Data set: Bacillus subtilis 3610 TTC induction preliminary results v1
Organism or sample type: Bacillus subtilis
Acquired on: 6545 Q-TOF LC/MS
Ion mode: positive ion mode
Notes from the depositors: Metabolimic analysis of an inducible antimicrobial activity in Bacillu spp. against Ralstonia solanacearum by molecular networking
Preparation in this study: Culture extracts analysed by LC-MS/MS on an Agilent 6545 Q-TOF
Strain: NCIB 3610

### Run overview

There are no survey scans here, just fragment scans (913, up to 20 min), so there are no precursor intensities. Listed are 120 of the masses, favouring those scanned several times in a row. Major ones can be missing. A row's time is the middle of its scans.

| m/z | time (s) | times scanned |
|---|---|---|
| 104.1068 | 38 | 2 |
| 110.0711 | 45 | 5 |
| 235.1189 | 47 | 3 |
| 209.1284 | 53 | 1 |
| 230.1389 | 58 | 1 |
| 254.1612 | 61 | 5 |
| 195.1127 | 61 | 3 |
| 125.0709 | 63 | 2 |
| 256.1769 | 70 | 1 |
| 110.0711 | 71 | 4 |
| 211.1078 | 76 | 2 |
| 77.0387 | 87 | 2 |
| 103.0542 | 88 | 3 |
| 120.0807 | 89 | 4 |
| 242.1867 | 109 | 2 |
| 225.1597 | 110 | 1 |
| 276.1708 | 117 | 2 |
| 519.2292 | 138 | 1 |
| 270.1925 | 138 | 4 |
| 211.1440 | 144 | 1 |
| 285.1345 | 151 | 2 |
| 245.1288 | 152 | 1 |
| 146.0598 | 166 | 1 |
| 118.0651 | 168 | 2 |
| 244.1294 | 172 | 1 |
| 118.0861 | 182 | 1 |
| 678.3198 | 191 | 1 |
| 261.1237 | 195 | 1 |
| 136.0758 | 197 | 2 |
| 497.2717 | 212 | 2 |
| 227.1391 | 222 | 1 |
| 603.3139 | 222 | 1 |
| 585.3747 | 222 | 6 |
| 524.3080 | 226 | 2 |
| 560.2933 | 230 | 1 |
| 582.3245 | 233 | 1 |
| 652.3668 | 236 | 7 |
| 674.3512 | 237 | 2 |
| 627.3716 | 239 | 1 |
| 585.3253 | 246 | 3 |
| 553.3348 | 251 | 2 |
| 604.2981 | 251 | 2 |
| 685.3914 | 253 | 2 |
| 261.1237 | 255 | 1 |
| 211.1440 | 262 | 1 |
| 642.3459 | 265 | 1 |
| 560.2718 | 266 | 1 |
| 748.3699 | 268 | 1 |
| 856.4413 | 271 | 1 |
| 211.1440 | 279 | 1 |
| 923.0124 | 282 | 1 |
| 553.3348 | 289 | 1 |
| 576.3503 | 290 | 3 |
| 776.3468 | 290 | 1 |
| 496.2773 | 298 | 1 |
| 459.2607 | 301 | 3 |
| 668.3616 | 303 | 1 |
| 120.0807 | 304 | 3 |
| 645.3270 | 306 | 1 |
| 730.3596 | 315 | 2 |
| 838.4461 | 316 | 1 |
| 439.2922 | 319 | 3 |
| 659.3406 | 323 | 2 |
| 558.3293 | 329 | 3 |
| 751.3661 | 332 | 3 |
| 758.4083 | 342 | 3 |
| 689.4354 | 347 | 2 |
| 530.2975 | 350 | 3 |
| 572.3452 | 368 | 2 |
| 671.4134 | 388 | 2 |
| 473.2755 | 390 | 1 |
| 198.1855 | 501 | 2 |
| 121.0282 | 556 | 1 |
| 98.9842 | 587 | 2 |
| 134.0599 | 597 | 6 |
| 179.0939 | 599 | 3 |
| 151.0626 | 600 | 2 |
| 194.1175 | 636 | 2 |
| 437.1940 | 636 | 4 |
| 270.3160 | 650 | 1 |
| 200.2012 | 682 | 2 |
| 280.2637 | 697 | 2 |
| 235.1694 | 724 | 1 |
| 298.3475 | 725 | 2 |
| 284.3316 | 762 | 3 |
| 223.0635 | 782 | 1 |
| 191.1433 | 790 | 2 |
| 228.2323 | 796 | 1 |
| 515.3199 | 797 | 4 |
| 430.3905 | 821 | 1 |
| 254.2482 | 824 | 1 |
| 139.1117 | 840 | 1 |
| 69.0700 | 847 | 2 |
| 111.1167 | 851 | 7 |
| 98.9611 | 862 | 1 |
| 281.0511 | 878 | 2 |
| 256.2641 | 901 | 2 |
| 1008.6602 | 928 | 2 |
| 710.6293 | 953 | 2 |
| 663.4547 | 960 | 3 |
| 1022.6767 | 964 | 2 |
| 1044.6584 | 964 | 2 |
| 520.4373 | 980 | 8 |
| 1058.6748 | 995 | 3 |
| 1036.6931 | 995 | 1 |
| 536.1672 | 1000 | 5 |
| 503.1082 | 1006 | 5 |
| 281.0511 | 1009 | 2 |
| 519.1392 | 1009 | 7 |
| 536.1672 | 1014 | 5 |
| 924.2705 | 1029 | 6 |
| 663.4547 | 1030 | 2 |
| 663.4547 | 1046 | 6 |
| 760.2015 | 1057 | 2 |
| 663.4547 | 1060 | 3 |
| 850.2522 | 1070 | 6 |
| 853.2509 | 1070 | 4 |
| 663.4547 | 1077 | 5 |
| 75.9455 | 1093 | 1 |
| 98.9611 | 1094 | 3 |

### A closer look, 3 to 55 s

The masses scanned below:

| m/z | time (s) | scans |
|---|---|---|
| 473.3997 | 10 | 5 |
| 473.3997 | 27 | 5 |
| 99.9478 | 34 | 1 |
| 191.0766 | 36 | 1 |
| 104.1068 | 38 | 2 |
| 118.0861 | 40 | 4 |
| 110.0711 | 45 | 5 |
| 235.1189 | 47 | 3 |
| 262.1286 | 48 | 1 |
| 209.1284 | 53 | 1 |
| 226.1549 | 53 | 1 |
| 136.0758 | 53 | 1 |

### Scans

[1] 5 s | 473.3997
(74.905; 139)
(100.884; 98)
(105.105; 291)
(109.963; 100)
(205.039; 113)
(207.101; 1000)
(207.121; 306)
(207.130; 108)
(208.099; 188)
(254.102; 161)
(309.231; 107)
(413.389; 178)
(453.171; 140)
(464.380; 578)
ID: [M+H]+ of C31H52O3; a weak lead is alpha-TOCHOPHERYL ACETATE, CC(=O)Oc1c(C)c(C)c2c(c1C)CCC(C)(CCCC(C)CCCC(C)CCCC(C)C)O2 or something close to it. Some main peaks are unassigned, so the spectrum may be mixed.

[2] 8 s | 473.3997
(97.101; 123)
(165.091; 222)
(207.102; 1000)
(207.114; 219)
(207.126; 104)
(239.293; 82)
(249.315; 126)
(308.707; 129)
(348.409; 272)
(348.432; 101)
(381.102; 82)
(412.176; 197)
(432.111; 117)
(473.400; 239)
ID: [M+H]+ of C31H52O3: alpha-TOCHOPHERYL ACETATE, CC(=O)Oc1c(C)c(C)c2c(c1C)CCC(C)(CCCC(C)CCCC(C)CCCC(C)C)O2, or an isomer much like it. Estimated probability 0.95.
Ranked candidates for C31H52O3 [M+H]+:
  alpha-TOCHOPHERYL ACETATE, CC(=O)Oc1c(C)c(C)c2c(c1C)CCC(C)(CCCC(C)CCCC(C)CCCC(C)C)O2, p=44%
  CC(=O)Oc1c(C)c(C)c2c(c1C)CC(C)(C)C(CCC(C)CCCC(C)CCCC(C)C)O2, p=3%
  other, p=53%
Peaks:
  97.101 C7H13+
  165.091 C10H13O2+
  207.102 C12H15O3+
  473.400 C31H53O3+ (precursor)

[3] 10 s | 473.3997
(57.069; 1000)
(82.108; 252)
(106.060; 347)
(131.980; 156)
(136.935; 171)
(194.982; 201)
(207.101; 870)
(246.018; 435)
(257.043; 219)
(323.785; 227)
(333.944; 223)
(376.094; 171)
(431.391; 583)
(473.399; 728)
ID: Likely formula C31H52O3 ([M+H]+, ion C31H53O3+). Some main peaks are unassigned, so the spectrum may be mixed.

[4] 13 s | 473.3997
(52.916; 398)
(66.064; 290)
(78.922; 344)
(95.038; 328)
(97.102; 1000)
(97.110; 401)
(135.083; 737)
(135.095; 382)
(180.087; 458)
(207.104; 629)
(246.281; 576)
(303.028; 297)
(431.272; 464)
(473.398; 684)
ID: Best ion formula, uncertain: C31H53O3+. Some main peaks are unassigned, so the spectrum may be mixed.

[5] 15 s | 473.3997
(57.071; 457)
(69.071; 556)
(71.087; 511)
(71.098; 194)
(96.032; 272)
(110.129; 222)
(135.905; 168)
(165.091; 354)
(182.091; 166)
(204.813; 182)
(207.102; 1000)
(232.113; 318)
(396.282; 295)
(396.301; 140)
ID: [M+H]+ of C31H52O3: alpha-TOCHOPHERYL ACETATE, CC(=O)Oc1c(C)c(C)c2c(c1C)CCC(C)(CCCC(C)CCCC(C)CCCC(C)C)O2, or an isomer much like it. Some main peaks are unassigned, so the spectrum may be mixed.

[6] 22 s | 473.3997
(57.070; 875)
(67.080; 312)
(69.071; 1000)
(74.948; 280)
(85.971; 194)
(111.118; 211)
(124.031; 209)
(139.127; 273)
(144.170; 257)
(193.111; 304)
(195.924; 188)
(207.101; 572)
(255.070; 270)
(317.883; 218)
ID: Best ion formula, uncertain: C31H53O3+. Some main peaks are unassigned, so the spectrum may be mixed.

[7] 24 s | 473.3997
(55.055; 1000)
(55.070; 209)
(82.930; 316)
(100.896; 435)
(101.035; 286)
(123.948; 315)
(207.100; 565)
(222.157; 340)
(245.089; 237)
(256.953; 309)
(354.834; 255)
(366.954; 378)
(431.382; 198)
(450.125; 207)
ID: Best ion formula, uncertain: C31H53O3+. Some main peaks are unassigned, so the spectrum may be mixed.

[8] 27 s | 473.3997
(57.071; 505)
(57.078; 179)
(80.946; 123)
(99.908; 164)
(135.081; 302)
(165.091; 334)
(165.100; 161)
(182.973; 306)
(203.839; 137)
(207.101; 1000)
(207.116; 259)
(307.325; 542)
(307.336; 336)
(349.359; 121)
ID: [M+H]+ of C31H52O3: alpha-TOCHOPHERYL ACETATE, CC(=O)Oc1c(C)c(C)c2c(c1C)CCC(C)(CCCC(C)CCCC(C)CCCC(C)C)O2, or an isomer much like it. Estimated probability 0.98.
Ranked candidates for C31H52O3 [M+H]+:
  alpha-TOCHOPHERYL ACETATE, CC(=O)Oc1c(C)c(C)c2c(c1C)CCC(C)(CCCC(C)CCCC(C)CCCC(C)C)O2, p=44%
  COc1cc(CC=C(C)CCCC(C)CCCC(C)CCCC(C)C)c(OC(C)=O)c(C)c1C, p=3%
  other, p=53%
Peaks:
  57.071 C4H9+
  165.091 C10H13O2+
  207.101 C12H15O3+
  207.116 C16H15+
  307.336 C22H43+ loss of C9H10O3

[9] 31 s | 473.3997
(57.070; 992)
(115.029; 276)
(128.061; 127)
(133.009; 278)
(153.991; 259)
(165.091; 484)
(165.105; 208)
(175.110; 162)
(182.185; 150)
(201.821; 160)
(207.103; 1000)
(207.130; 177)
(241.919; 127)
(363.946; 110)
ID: The ion is C31H53O3+.

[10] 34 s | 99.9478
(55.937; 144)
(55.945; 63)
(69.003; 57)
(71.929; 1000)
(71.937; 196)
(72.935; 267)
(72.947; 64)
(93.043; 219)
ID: Likely inorganic or metal-containing ion. Estimated probability 0.80.

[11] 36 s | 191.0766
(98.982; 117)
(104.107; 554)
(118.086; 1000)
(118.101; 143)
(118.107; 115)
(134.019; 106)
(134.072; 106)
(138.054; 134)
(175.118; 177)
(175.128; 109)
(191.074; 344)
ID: No confident match or formula.

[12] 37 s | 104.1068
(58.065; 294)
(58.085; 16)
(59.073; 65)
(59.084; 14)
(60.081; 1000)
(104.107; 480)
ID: C5H14NO, seen as [M]+; assigned to Choline, C[N+](C)(C)CCO. Estimated probability 0.93. Likely class: Organonitrogen compounds.
Ranked candidates for C5H14NO [M]+:
  Choline, C[N+](C)(C)CCO, p=93%
  other, p=7%
Peaks:
  58.065 C3H8N+ dimethyliminium
  60.081 C3H10N+ protonated trimethylamine
  104.107 C5H14NO+ (precursor)

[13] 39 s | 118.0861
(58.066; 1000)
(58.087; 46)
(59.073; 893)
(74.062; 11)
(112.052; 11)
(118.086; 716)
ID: The ion is C5H12NO2+. Estimated probability 1.00.
Peaks:
  58.066 C3H8N+ loss of C2H4O2
  118.086 C5H12NO2+ (precursor)

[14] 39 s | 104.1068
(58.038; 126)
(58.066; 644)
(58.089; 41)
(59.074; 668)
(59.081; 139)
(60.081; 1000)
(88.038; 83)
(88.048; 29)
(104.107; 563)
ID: The ion is C5H14NO+. Estimated probability 1.00. Likely class: Organonitrogen compounds.
Peaks:
  58.066 C3H8N+ loss of C2H6O
  60.081 C3H10N+ loss of C2H4O
  104.107 C5H14NO+ (precursor)

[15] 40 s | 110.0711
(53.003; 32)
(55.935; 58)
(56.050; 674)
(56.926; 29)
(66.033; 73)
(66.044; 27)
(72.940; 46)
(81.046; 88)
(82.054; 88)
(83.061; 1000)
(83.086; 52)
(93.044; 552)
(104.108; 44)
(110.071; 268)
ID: The ion is C5H8N3+. Possibly formed in the source. Estimated probability 1.00.
Peaks:
  56.050 C3H6N+ loss of C2H2N2
  66.033 C4H4N+ loss of CH4N2
  81.046 C4H5N2+ loss of CH3N
  83.061 C4H7N2+ loss of HCN
  93.044 C5H5N2+ loss of NH3
  110.071 C5H8N3+ (precursor)

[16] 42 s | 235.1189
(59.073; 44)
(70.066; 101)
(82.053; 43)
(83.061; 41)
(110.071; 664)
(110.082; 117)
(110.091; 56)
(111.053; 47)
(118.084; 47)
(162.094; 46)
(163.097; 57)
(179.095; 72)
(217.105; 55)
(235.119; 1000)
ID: [M+H]+ of C11H14N4O2; best candidate, uncertain: Cyclo(his-pro), O=C1C(Cc2cnc[nH]2)N=C(O)C2CCCN12. Estimated probability 0.62. Likely class: Carboxylic acids and derivatives.
Ranked candidates for C11H14N4O2 [M+H]+:
  Cyclo(his-pro), O=C1C(Cc2cnc[nH]2)N=C(O)C2CCCN12, p=62%
  other, p=38%
Peaks:
  70.066 C4H8N+ loss of C7H7N3O2
  83.061 C4H7N2+ loss of C7H8N2O2
  110.071 C5H8N3+ loss of C6H7NO2
  163.097 C8H11N4+ loss of C3H4O2
  235.119 C11H15N4O2+ (precursor)

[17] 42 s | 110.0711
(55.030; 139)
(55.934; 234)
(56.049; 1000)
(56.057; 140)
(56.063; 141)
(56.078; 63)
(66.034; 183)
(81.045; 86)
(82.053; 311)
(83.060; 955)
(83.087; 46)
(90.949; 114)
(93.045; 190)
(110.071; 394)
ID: The ion is C5H8N3+. Possibly formed in the source. Estimated probability 1.00.
Peaks:
  55.030 C2H3N2+ loss of C3H5N
  56.049 C3H6N+ loss of C2H2N2
  66.034 C4H4N+ loss of CH4N2
  81.045 C4H5N2+ loss of CH3N
  83.060 C4H7N2+ loss of HCN
  93.045 C5H5N2+ loss of NH3
  110.071 C5H8N3+ (precursor)

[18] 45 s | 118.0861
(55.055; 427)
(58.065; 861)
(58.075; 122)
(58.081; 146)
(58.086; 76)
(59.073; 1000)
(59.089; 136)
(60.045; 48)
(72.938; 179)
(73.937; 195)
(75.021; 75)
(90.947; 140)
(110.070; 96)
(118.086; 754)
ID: The ion is C5H12NO2+. Estimated probability 1.00.
Peaks:
  55.055 C4H7+ loss of CH5NO2
  58.065 C3H8N+ loss of C2H4O2
  60.045 C2H6NO+ loss of C3H6O
  118.086 C5H12NO2+ (precursor)

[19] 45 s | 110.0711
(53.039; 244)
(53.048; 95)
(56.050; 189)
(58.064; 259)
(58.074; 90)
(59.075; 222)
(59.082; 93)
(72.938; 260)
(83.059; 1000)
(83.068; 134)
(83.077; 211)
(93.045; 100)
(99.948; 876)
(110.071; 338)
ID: The ion is C5H8N3+. Possibly formed in the source.

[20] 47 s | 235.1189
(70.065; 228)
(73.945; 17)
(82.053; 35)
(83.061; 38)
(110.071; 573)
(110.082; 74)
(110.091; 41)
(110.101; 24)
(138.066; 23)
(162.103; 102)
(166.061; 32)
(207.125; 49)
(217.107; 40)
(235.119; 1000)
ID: Neutral formula C11H14N4O2 ([M+H]+); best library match Cyclo(his-pro), SMILES O=C1NC(Cc2cnc[nH]2)C(=O)N2CCCC12.
Peaks:
  70.065 C4H8N+ loss of C7H7N3O2
  110.071 C5H8N3+ loss of C6H7NO2
  138.066 C6H8N3O+ loss of C5H7NO
  162.103 C9H12N3+ loss of C2H3NO2
  166.061 C7H8N3O2+ loss of C4H7N
  207.125 C10H15N4O+ loss of CO
  235.119 C11H15N4O2+ (precursor)

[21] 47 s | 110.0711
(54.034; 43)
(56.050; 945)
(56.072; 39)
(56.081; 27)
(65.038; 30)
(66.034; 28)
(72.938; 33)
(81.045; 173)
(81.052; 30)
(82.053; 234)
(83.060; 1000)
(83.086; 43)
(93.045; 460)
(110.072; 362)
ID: The ion is C5H8N3+. Possibly formed in the source. Estimated probability 1.00.
Peaks:
  54.034 C3H4N+ loss of C2H4N2
  56.050 C3H6N+ loss of C2H2N2
  81.045 C4H5N2+ loss of CH3N
  83.060 C4H7N2+ loss of HCN
  93.045 C5H5N2+ loss of NH3
  110.072 C5H8N3+ (precursor)

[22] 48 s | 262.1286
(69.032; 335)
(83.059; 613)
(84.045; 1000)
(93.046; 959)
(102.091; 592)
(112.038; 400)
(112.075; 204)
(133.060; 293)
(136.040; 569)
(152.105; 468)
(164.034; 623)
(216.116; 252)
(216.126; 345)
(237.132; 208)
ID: Best ion formula, uncertain: C11H20NO6+. This scan alone may not settle the call.

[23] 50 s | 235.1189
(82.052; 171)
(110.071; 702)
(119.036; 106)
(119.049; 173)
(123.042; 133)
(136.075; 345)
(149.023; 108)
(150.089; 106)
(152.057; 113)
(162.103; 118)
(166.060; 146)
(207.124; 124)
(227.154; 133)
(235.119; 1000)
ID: C11H14N4O2, seen as [M+H]+; assigned to Cyclo(his-pro), O=C1C(Cc2cnc[nH]2)N=C(O)C2CCCN12. Estimated probability 0.93.
Ranked candidates for C11H14N4O2 [M+H]+:
  Cyclo(his-pro), O=C1C(Cc2cnc[nH]2)N=C(O)C2CCCN12, p=93%
  other, p=7%
Peaks:
  110.071 C5H8N3+ histidine immonium
  119.036 C5H3N4+ loss of C6H12O2
  119.049 C8H7O+ loss of C3H8N4O
  123.042 C5H5N3O+•
  136.075 C8H10NO+ loss of C3H5N3O
  150.089 C7H10N4+•
  152.057 C7H8N2O2+•
  162.103 C9H12N3+ loss of C2H3NO2
  166.060 C7H8N3O2+ loss of C4H7N
  207.124 C10H15N4O+ loss of CO
  235.119 C11H15N4O2+ (precursor)

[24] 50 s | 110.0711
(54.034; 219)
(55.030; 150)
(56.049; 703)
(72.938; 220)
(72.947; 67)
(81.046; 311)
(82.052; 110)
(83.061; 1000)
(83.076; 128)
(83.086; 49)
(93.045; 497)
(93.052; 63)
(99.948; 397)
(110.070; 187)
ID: The ion is C5H8N3+. Possibly formed in the source. Estimated probability 1.00.
Peaks:
  54.034 C3H4N+ loss of C2H4N2
  55.030 C2H3N2+ loss of C3H5N
  56.049 C3H6N+ loss of C2H2N2
  81.046 C4H5N2+ loss of CH3N
  83.061 C4H7N2+ loss of HCN
  93.045 C5H5N2+ loss of NH3
  110.070 C5H8N3+ (precursor)

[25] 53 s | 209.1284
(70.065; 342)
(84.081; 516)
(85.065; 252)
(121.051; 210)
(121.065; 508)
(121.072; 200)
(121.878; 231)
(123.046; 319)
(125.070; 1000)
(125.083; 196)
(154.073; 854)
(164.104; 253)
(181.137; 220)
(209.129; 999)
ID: Best ion formula, uncertain: C11H17N2O2+. Estimated probability 0.72.
Peaks:
  70.065 C4H8N+ loss of C7H9NO2
  84.081 C5H10N+ loss of C6H7NO2
  85.065 C5H9O+ loss of C6H8N2O
  121.051 C7H7NO+•
  121.065 C8H9O+ loss of C3H8N2O
  125.070 C6H9N2O+ loss of C5H8O
  154.073 C7H10N2O2+•
  209.129 C11H17N2O2+ (precursor)

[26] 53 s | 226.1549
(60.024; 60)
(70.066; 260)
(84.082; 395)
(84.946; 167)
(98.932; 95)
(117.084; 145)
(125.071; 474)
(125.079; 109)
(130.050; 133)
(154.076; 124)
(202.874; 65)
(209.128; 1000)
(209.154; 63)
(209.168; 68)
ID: Best ion formula, uncertain: C11H20N3O2+. This scan alone may not settle the call. Estimated probability 0.76.
Peaks:
  70.066 C4H8N+ loss of C7H12N2O2
  125.071 C6H9N2O+ loss of C5H11NO
  209.128 C11H17N2O2+ loss of NH3

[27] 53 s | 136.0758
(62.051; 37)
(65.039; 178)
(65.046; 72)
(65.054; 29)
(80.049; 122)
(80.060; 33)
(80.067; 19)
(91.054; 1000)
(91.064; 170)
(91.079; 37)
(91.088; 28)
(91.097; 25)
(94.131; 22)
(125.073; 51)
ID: The ion is C8H10NO+. Possibly formed in the source. Estimated probability 1.00.
Peaks:
  65.039 C5H5+ loss of C3H5NO
  80.049 C5H6N+ loss of C3H4O
  91.054 C7H7+ loss of CH3NO

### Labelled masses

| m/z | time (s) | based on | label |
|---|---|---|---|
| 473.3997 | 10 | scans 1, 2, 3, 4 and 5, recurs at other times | alpha-TOCHOPHERYL ACETATE or an isomer, C31H52O3 [M+H]+ (perhaps background, or a peak's tail) |
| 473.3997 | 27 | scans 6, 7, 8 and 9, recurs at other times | alpha-TOCHOPHERYL ACETATE or an isomer, C31H52O3 [M+H]+ (perhaps background, or a peak's tail) |
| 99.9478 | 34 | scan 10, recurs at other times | probably an inorganic or metal-containing ion (perhaps background, or a peak's tail) |
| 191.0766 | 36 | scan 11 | unassigned |
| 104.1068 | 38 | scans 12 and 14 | Choline, C5H14NO [M]+ |
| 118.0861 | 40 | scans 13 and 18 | C5H12NO2+ |
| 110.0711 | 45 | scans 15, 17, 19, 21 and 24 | C5H8N3+ |
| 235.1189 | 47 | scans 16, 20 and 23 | putatively Cyclo(his-pro), C11H14N4O2 [M+H]+ |
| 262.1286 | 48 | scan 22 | tentatively C11H20NO6+ |
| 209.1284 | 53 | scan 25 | tentatively C11H17N2O2+ |
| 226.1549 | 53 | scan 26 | tentatively C11H20N3O2+ |
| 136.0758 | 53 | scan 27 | C8H10NO+ |